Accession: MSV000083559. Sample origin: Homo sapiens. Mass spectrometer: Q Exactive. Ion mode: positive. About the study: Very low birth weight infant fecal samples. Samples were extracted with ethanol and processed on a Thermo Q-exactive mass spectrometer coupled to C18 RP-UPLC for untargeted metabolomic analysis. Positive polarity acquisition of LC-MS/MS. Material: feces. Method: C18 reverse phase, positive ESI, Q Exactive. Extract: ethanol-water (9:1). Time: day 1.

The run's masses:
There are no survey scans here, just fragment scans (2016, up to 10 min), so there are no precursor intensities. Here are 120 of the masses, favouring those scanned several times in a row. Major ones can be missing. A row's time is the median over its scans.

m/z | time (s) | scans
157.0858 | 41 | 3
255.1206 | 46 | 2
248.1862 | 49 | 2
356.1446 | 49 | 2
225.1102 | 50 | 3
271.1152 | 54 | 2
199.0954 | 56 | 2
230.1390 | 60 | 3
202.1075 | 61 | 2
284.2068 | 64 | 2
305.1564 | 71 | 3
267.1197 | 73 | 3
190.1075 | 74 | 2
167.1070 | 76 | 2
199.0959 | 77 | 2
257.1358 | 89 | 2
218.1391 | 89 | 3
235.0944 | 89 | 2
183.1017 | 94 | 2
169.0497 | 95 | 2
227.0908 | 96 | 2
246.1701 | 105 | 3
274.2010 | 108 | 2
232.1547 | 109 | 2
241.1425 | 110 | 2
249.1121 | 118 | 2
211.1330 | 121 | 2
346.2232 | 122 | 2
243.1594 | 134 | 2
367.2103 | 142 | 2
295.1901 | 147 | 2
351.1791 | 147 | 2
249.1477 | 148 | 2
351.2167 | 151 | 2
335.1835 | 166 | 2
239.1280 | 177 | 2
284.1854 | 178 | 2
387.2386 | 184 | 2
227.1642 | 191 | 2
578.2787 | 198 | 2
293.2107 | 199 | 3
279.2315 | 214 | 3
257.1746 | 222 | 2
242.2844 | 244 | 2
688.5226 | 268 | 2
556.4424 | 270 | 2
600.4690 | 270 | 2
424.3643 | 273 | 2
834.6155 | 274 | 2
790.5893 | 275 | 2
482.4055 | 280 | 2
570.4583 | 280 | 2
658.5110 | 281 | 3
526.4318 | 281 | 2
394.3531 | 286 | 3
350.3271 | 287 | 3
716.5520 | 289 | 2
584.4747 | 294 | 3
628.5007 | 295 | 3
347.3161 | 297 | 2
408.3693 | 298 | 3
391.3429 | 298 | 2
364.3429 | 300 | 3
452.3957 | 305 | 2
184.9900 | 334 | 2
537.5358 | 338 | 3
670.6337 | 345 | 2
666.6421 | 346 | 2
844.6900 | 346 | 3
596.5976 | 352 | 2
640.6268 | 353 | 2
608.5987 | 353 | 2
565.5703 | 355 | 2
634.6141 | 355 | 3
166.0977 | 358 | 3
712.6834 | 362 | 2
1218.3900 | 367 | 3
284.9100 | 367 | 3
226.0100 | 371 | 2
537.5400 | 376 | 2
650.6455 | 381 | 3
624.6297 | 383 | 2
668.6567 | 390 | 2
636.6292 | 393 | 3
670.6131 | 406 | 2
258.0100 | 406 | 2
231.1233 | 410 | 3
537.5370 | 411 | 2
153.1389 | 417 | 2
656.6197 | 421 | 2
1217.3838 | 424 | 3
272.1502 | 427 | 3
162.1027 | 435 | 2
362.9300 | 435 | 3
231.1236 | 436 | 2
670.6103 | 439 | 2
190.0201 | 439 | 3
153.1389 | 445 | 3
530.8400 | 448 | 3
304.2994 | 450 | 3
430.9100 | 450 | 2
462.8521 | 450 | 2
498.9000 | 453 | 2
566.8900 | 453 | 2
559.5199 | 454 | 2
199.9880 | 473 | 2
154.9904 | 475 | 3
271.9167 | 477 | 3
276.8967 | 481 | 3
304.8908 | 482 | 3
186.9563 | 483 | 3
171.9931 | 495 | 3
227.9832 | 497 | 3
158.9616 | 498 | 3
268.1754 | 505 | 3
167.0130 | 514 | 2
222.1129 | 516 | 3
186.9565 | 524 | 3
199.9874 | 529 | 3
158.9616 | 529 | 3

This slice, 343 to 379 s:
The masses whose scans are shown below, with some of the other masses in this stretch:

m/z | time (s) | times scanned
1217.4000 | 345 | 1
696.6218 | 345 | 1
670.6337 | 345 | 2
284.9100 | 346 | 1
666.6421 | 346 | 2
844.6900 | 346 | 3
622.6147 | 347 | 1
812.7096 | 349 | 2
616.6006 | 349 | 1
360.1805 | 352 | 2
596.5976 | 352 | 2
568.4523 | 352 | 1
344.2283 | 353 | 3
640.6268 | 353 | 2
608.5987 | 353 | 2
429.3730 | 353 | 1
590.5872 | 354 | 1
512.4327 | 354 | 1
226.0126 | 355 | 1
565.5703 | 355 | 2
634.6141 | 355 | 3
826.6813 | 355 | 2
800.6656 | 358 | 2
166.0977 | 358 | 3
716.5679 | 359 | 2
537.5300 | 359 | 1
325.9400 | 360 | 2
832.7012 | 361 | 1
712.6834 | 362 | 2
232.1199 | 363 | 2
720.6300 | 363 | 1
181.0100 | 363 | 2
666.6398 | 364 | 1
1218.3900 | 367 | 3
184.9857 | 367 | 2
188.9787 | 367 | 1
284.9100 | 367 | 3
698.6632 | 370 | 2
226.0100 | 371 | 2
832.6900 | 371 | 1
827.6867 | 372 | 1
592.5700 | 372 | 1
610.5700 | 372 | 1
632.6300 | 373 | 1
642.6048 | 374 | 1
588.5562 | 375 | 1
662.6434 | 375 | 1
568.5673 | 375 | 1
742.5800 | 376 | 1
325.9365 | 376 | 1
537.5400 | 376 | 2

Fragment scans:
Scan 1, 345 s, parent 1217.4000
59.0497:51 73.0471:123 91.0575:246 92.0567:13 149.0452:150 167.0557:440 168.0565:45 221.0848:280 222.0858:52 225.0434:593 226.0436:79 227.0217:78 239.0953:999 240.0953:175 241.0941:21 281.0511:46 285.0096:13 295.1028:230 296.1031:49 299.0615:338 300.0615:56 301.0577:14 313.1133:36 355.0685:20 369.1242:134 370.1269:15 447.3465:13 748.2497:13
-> Likely siloxane background ion.

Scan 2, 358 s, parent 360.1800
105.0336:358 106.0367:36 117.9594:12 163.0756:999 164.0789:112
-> Tentatively Di(propylene glycol) dibenzoate, CC(COCC(C)OC(=O)c1ccccc1)OC(=O)c1ccccc1 (C20H22O5, [M+NH4]+). Likely class: Benzene and substituted derivatives.
Fragment ions: 163.0756 = C10H11O2+; 105.0336 = C7H5O+
Chance of each structure for C20H22O5 [M+NH4]+: Di(propylene glycol) dibenzoate, CC(COCC(C)OC(=O)c1ccccc1)OC(=O)c1ccccc1: 0.63; 2-(2-benzoyloxypropoxy)propyl benzoate, CC(COC(=O)c1ccccc1)OCC(C)OC(=O)c1ccccc1: 0.14; 2-(1-benzoyloxypropan-2-yloxy)propyl benzoate, CC(COC(=O)c1ccccc1)OC(C)COC(=O)c1ccccc1: 0.06; 3-(3-benzoyloxypropoxy)propyl benzoate, O=C(OCCCOCCCOC(=O)c1ccccc1)c1ccccc1: 0.04; something else: 0.13

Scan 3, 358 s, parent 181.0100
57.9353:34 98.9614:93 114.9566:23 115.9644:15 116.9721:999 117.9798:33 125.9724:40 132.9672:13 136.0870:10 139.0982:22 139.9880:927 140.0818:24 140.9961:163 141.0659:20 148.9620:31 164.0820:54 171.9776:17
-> Likely inorganic or metal-containing ion. A better scan would help confirm this.

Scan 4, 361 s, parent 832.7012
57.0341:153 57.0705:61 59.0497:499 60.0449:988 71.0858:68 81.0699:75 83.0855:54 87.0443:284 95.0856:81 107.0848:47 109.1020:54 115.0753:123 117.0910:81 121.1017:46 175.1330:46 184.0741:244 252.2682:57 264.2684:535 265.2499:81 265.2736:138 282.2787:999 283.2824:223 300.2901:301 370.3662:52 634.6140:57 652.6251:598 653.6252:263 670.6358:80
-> Fragments with one fitting formula: 109.1020 C8H13+, 95.0856 C7H11+, 87.0443 C4H7O2+, 83.0855 C6H11+, 81.0699 C6H9+, 71.0858 C5H11+, 60.0449 C2H6NO+, 59.0497 C3H7O+, 57.0705 C4H9+, 57.0341 C3H5O+. Formula: undetermined. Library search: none.

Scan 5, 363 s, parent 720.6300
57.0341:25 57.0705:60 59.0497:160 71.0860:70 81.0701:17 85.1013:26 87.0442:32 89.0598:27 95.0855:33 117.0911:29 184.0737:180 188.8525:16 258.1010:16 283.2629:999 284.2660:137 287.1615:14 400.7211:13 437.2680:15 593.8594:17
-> Best ion formula, uncertain: C41H86NO8+. A better scan would help confirm this.
Fragment ions: 283.2629 = C18H35O2+; 71.0860 = C5H11+; 59.0497 = C3H7O+; 57.0705 = C4H9+
Chance of each structure for C41H82O8 [M+NH4]+: CCCCCCCCCCCCCCCC(=O)OCCOCCOCCOCCOCCOCCOCCCCCCCCCCCCC: 0.33; something else: 0.67

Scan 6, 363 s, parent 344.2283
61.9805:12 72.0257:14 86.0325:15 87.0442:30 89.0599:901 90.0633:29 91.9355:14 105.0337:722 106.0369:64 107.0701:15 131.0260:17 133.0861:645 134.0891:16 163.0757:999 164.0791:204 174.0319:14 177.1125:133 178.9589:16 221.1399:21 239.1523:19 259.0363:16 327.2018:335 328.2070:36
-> Likely heptaethylene glycol, OCCOCCOCCOCCOCCOCCOCCO (C14H30O8, [M+NH4]+). Likely class: Organooxygen compounds.
Fragment ions: 327.2018 = C14H31O8+; 177.1125 = C8H17O4+; 163.0757 = C10H11O2+; 133.0861 = C6H13O3+; 105.0337 = C7H5O+; 89.0599 = C4H9O2+
Chance of each structure for C14H30O8 [M+NH4]+: heptaethylene glycol, OCCOCCOCCOCCOCCOCCOCCO: 0.89; something else: 0.11

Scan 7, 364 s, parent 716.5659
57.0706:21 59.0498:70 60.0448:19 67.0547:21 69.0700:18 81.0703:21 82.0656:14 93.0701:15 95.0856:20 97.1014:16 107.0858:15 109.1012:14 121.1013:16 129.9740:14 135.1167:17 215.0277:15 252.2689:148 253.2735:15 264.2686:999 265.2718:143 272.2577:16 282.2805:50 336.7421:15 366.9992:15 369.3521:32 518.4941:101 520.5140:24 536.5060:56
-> Likely the lipid HexCer 34:1;O3 (C40H77NO9, [M+H]+).
Fragment ions: 536.5060 = C34H66NO3+; 518.4941 = C34H64NO2+; 282.2805 = C18H36NO+; 264.2686 = C18H34N+; 252.2689 = C17H34N+; 59.0498 = C3H7O+

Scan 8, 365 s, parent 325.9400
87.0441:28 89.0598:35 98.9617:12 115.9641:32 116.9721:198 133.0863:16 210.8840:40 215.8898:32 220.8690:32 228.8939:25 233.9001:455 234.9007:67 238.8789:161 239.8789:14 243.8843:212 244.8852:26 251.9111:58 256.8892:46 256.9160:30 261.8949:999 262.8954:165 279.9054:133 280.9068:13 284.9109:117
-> Likely inorganic or metal-containing ion.

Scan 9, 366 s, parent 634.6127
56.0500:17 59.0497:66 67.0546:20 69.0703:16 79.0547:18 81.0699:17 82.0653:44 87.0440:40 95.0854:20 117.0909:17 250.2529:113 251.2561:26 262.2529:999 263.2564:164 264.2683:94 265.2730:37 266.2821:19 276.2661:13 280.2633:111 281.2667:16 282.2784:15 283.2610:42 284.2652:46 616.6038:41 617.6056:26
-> A weak lead: Cer 41:2;O2, C41H79NO3, [M+H]+.
Fragment ions: 616.6038 = C41H78NO2+; 280.2633 = C18H34NO+; 264.2683 = C18H34N+; 262.2529 = C18H32N+; 250.2529 = C17H32N+; 87.0440 = C4H7O2+; 82.0653 = C5H8N+; 59.0497 = C3H7O+

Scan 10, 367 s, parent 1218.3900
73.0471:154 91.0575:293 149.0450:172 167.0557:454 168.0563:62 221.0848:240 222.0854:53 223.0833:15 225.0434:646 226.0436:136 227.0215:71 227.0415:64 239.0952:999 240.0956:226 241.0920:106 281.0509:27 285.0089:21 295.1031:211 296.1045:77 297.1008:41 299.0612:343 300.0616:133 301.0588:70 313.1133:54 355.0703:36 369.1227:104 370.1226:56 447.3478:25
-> Likely siloxane background ion.

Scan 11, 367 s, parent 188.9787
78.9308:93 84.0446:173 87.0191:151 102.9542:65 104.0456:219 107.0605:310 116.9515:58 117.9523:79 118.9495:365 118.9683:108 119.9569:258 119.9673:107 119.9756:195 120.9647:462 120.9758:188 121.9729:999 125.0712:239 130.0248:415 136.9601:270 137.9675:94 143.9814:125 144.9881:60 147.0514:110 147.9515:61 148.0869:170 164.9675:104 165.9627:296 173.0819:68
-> Likely inorganic or metal-containing ion. A better scan would help confirm this.

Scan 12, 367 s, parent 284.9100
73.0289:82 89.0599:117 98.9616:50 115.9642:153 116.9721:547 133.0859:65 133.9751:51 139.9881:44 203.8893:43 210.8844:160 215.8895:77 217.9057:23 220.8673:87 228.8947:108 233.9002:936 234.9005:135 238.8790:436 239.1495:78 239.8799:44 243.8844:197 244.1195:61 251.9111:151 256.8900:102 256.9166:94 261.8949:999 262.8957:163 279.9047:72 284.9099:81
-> Likely inorganic or metal-containing ion.

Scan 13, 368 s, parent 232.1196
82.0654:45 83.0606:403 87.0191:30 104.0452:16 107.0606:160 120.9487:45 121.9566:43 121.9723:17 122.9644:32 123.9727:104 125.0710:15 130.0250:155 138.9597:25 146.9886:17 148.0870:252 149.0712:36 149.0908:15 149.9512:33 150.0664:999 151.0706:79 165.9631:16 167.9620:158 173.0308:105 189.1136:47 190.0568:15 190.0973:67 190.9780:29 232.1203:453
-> Likely formula C11H13N5O ([M+H]+, ion C11H14N5O+).
Fragment ions: 232.1203 = C11H14N5O+ (precursor); 190.0973 = C10H12N3O+; 189.1136 = C10H13N4+; 150.0664 = C7H8N3O+; 148.0870 = C8H10N3+; 107.0606 = C6H7N2+; 83.0606 = C4H7N2+; 82.0654 = C5H8N+

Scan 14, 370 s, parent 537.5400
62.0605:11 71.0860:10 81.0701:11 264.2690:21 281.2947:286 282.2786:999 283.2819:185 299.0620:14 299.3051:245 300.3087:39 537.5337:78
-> [M+H]+ of C34H68N2O2; a weak lead is N-[2-(hexadecanoylamino)ethyl]hexadecanamide, CCCCCCCCCCCCCCCC(=O)NCCNC(=O)CCCCCCCCCCCCCCC or something close to it. Likely class: Fatty Acyls.
Fragment ions: 537.5337 = C34H69N2O2+ (precursor); 299.3051 = C18H39N2O+; 282.2786 = C18H36NO+; 281.2947 = C18H37N2+

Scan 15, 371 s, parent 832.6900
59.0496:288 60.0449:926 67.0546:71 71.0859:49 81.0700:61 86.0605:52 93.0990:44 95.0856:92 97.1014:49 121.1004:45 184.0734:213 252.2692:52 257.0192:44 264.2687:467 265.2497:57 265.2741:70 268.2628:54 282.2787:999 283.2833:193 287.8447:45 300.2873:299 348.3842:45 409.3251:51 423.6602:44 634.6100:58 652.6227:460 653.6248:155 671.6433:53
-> Best ion formula, uncertain: C47H94NO10+. This ion alone may not settle the call.
Fragment ions: 652.6227 = C41H82NO4+; 634.6100 = C41H80NO3+; 282.2787 = C18H36NO+; 268.2628 = C17H34NO+; 264.2687 = C18H34N+; 252.2692 = C17H34N+; 121.1004 = C9H13+; 97.1014 = C7H13+; 95.0856 = C7H11+; 86.0605 = C4H8NO+; 81.0700 = C6H9+; 71.0859 = C5H11+; 67.0546 = C5H7+; 60.0449 = C2H6NO+; 59.0496 = C3H7O+

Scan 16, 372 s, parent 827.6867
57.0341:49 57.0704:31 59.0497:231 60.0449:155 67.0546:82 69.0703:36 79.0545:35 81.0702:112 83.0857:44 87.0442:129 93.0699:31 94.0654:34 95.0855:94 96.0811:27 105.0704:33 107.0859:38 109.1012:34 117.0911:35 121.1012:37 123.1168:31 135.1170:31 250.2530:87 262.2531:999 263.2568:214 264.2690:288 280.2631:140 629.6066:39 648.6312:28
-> A weak lead: HexCer 42:2;O3, C48H91NO9, [M+H]+. The selected precursor is its M+1 isotope peak.

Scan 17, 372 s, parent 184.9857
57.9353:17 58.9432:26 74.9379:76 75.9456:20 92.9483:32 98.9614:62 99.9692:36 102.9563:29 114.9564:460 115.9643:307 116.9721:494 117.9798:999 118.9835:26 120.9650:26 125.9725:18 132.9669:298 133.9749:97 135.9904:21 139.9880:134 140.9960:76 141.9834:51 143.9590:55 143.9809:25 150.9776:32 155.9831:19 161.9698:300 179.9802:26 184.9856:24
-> Likely inorganic or metal-containing ion.

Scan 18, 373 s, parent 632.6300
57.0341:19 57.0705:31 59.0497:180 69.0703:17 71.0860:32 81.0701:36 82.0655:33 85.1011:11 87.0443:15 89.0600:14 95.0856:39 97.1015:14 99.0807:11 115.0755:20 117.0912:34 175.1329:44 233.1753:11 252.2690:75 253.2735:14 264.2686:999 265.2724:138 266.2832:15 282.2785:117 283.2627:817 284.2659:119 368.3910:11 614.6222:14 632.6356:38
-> A weak lead: Cer 42:1;O2, C42H83NO3, [M+H-H2O]+. A better scan would help confirm this.
Fragment ions: 632.6356 = C42H82NO2+ (precursor); 283.2627 = C18H35O2+; 282.2785 = C18H36NO+; 264.2686 = C18H34N+; 252.2690 = C17H34N+; 59.0497 = C3H7O+

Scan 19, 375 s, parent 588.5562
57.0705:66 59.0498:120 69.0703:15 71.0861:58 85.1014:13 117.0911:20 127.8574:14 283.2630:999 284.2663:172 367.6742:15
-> [M+NH4]+ of C35H70O5; a weak lead is 2-[2-(2-tridecoxyethoxy)ethoxy]ethyl hexadecanoate, CCCCCCCCCCCCCCCC(=O)OCCOCCOCCOCCCCCCCCCCCCC or something close to it.
Fragment ions: 283.2630 = C18H35O2+; 71.0861 = C5H11+; 59.0498 = C3H7O+; 57.0705 = C4H9+

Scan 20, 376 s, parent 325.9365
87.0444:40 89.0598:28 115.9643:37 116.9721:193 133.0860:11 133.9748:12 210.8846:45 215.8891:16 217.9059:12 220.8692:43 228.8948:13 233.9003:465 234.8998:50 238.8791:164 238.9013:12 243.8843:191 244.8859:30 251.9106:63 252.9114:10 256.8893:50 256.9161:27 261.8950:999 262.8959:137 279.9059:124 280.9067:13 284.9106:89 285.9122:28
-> Likely inorganic or metal-containing ion.

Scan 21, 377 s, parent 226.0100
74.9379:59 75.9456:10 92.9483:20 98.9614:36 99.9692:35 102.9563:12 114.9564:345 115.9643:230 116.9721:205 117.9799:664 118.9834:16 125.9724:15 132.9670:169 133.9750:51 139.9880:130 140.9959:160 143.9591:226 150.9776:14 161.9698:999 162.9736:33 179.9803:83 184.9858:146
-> Likely inorganic or metal-containing ion.

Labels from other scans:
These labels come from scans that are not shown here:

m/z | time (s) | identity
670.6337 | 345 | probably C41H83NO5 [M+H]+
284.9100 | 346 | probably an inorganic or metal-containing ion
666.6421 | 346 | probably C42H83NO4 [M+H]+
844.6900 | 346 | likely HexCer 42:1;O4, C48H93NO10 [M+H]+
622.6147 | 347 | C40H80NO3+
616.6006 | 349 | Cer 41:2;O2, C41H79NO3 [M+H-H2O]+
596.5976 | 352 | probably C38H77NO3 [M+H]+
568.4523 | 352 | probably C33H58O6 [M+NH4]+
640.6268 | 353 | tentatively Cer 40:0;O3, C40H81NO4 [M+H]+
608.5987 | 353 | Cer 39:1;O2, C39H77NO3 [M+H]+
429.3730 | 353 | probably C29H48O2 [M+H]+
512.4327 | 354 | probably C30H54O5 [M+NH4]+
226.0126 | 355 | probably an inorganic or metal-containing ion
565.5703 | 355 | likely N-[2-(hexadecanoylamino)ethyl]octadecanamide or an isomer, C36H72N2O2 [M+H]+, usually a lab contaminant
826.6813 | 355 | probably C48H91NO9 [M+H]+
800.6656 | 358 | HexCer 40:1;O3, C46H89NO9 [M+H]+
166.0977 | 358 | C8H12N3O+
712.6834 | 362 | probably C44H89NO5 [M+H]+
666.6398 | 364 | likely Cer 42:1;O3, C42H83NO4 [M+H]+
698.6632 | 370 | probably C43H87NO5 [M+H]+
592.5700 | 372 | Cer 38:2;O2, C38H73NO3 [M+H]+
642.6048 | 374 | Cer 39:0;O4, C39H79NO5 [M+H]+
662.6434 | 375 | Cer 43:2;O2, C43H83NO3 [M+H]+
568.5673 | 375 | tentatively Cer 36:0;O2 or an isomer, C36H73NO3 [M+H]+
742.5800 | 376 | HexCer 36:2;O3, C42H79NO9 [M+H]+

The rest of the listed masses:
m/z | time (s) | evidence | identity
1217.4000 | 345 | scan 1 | probably a siloxane background ion
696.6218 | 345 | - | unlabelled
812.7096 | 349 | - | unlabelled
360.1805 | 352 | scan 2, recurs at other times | tentatively Di(propylene glycol) dibenzoate, C20H22O5 [M+NH4]+, usually a lab contaminant (perhaps background, or a peak's tail)
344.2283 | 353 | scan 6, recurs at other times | likely heptaethylene glycol, C14H30O8 [M+NH4]+, usually a lab contaminant (perhaps background, or a peak's tail)
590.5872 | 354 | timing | probably [M+H-H2O]+ of the molecule that gives 608.5987 (Cer 39:1;O2)
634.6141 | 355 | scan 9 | tentatively Cer 41:2;O2, C41H79NO3 [M+H]+
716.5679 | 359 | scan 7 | likely HexCer 34:1;O3, C40H77NO9 [M+H]+
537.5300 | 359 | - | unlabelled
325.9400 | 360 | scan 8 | probably an inorganic or metal-containing ion
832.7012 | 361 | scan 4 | unlabelled
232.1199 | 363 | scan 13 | probably C11H13N5O [M+H]+
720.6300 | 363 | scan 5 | tentatively C41H86NO8+
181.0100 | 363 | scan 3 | probably an inorganic or metal-containing ion
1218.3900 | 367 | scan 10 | probably a siloxane background ion
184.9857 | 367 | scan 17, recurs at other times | probably an inorganic or metal-containing ion (perhaps background, or a peak's tail)
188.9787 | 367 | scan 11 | probably an inorganic or metal-containing ion
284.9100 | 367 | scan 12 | probably an inorganic or metal-containing ion
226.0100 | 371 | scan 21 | probably an inorganic or metal-containing ion
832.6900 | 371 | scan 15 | tentatively C47H94NO10+
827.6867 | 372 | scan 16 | perhaps an isotope peak of C48H92NO9+
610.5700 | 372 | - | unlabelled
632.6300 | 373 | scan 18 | tentatively Cer 42:1;O2, C42H83NO3 [M+H-H2O]+
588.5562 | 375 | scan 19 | tentatively 2-[2-(2-tridecoxyethoxy)ethoxy]ethyl hexadecanoate or an isomer, C35H70O5 [M+NH4]+, usually a lab contaminant
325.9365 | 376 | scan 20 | probably an inorganic or metal-containing ion
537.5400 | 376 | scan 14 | tentatively N-[2-(hexadecanoylamino)ethyl]hexadecanamide or an isomer, C34H68N2O2 [M+H]+, usually a lab contaminant

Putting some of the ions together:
- At 353 s, 2 masses probably come from one molecule, Cer 39:1;O2 (C39H77NO3): 608.5987 [M+H]+ and 590.5872 [M+H-H2O]+.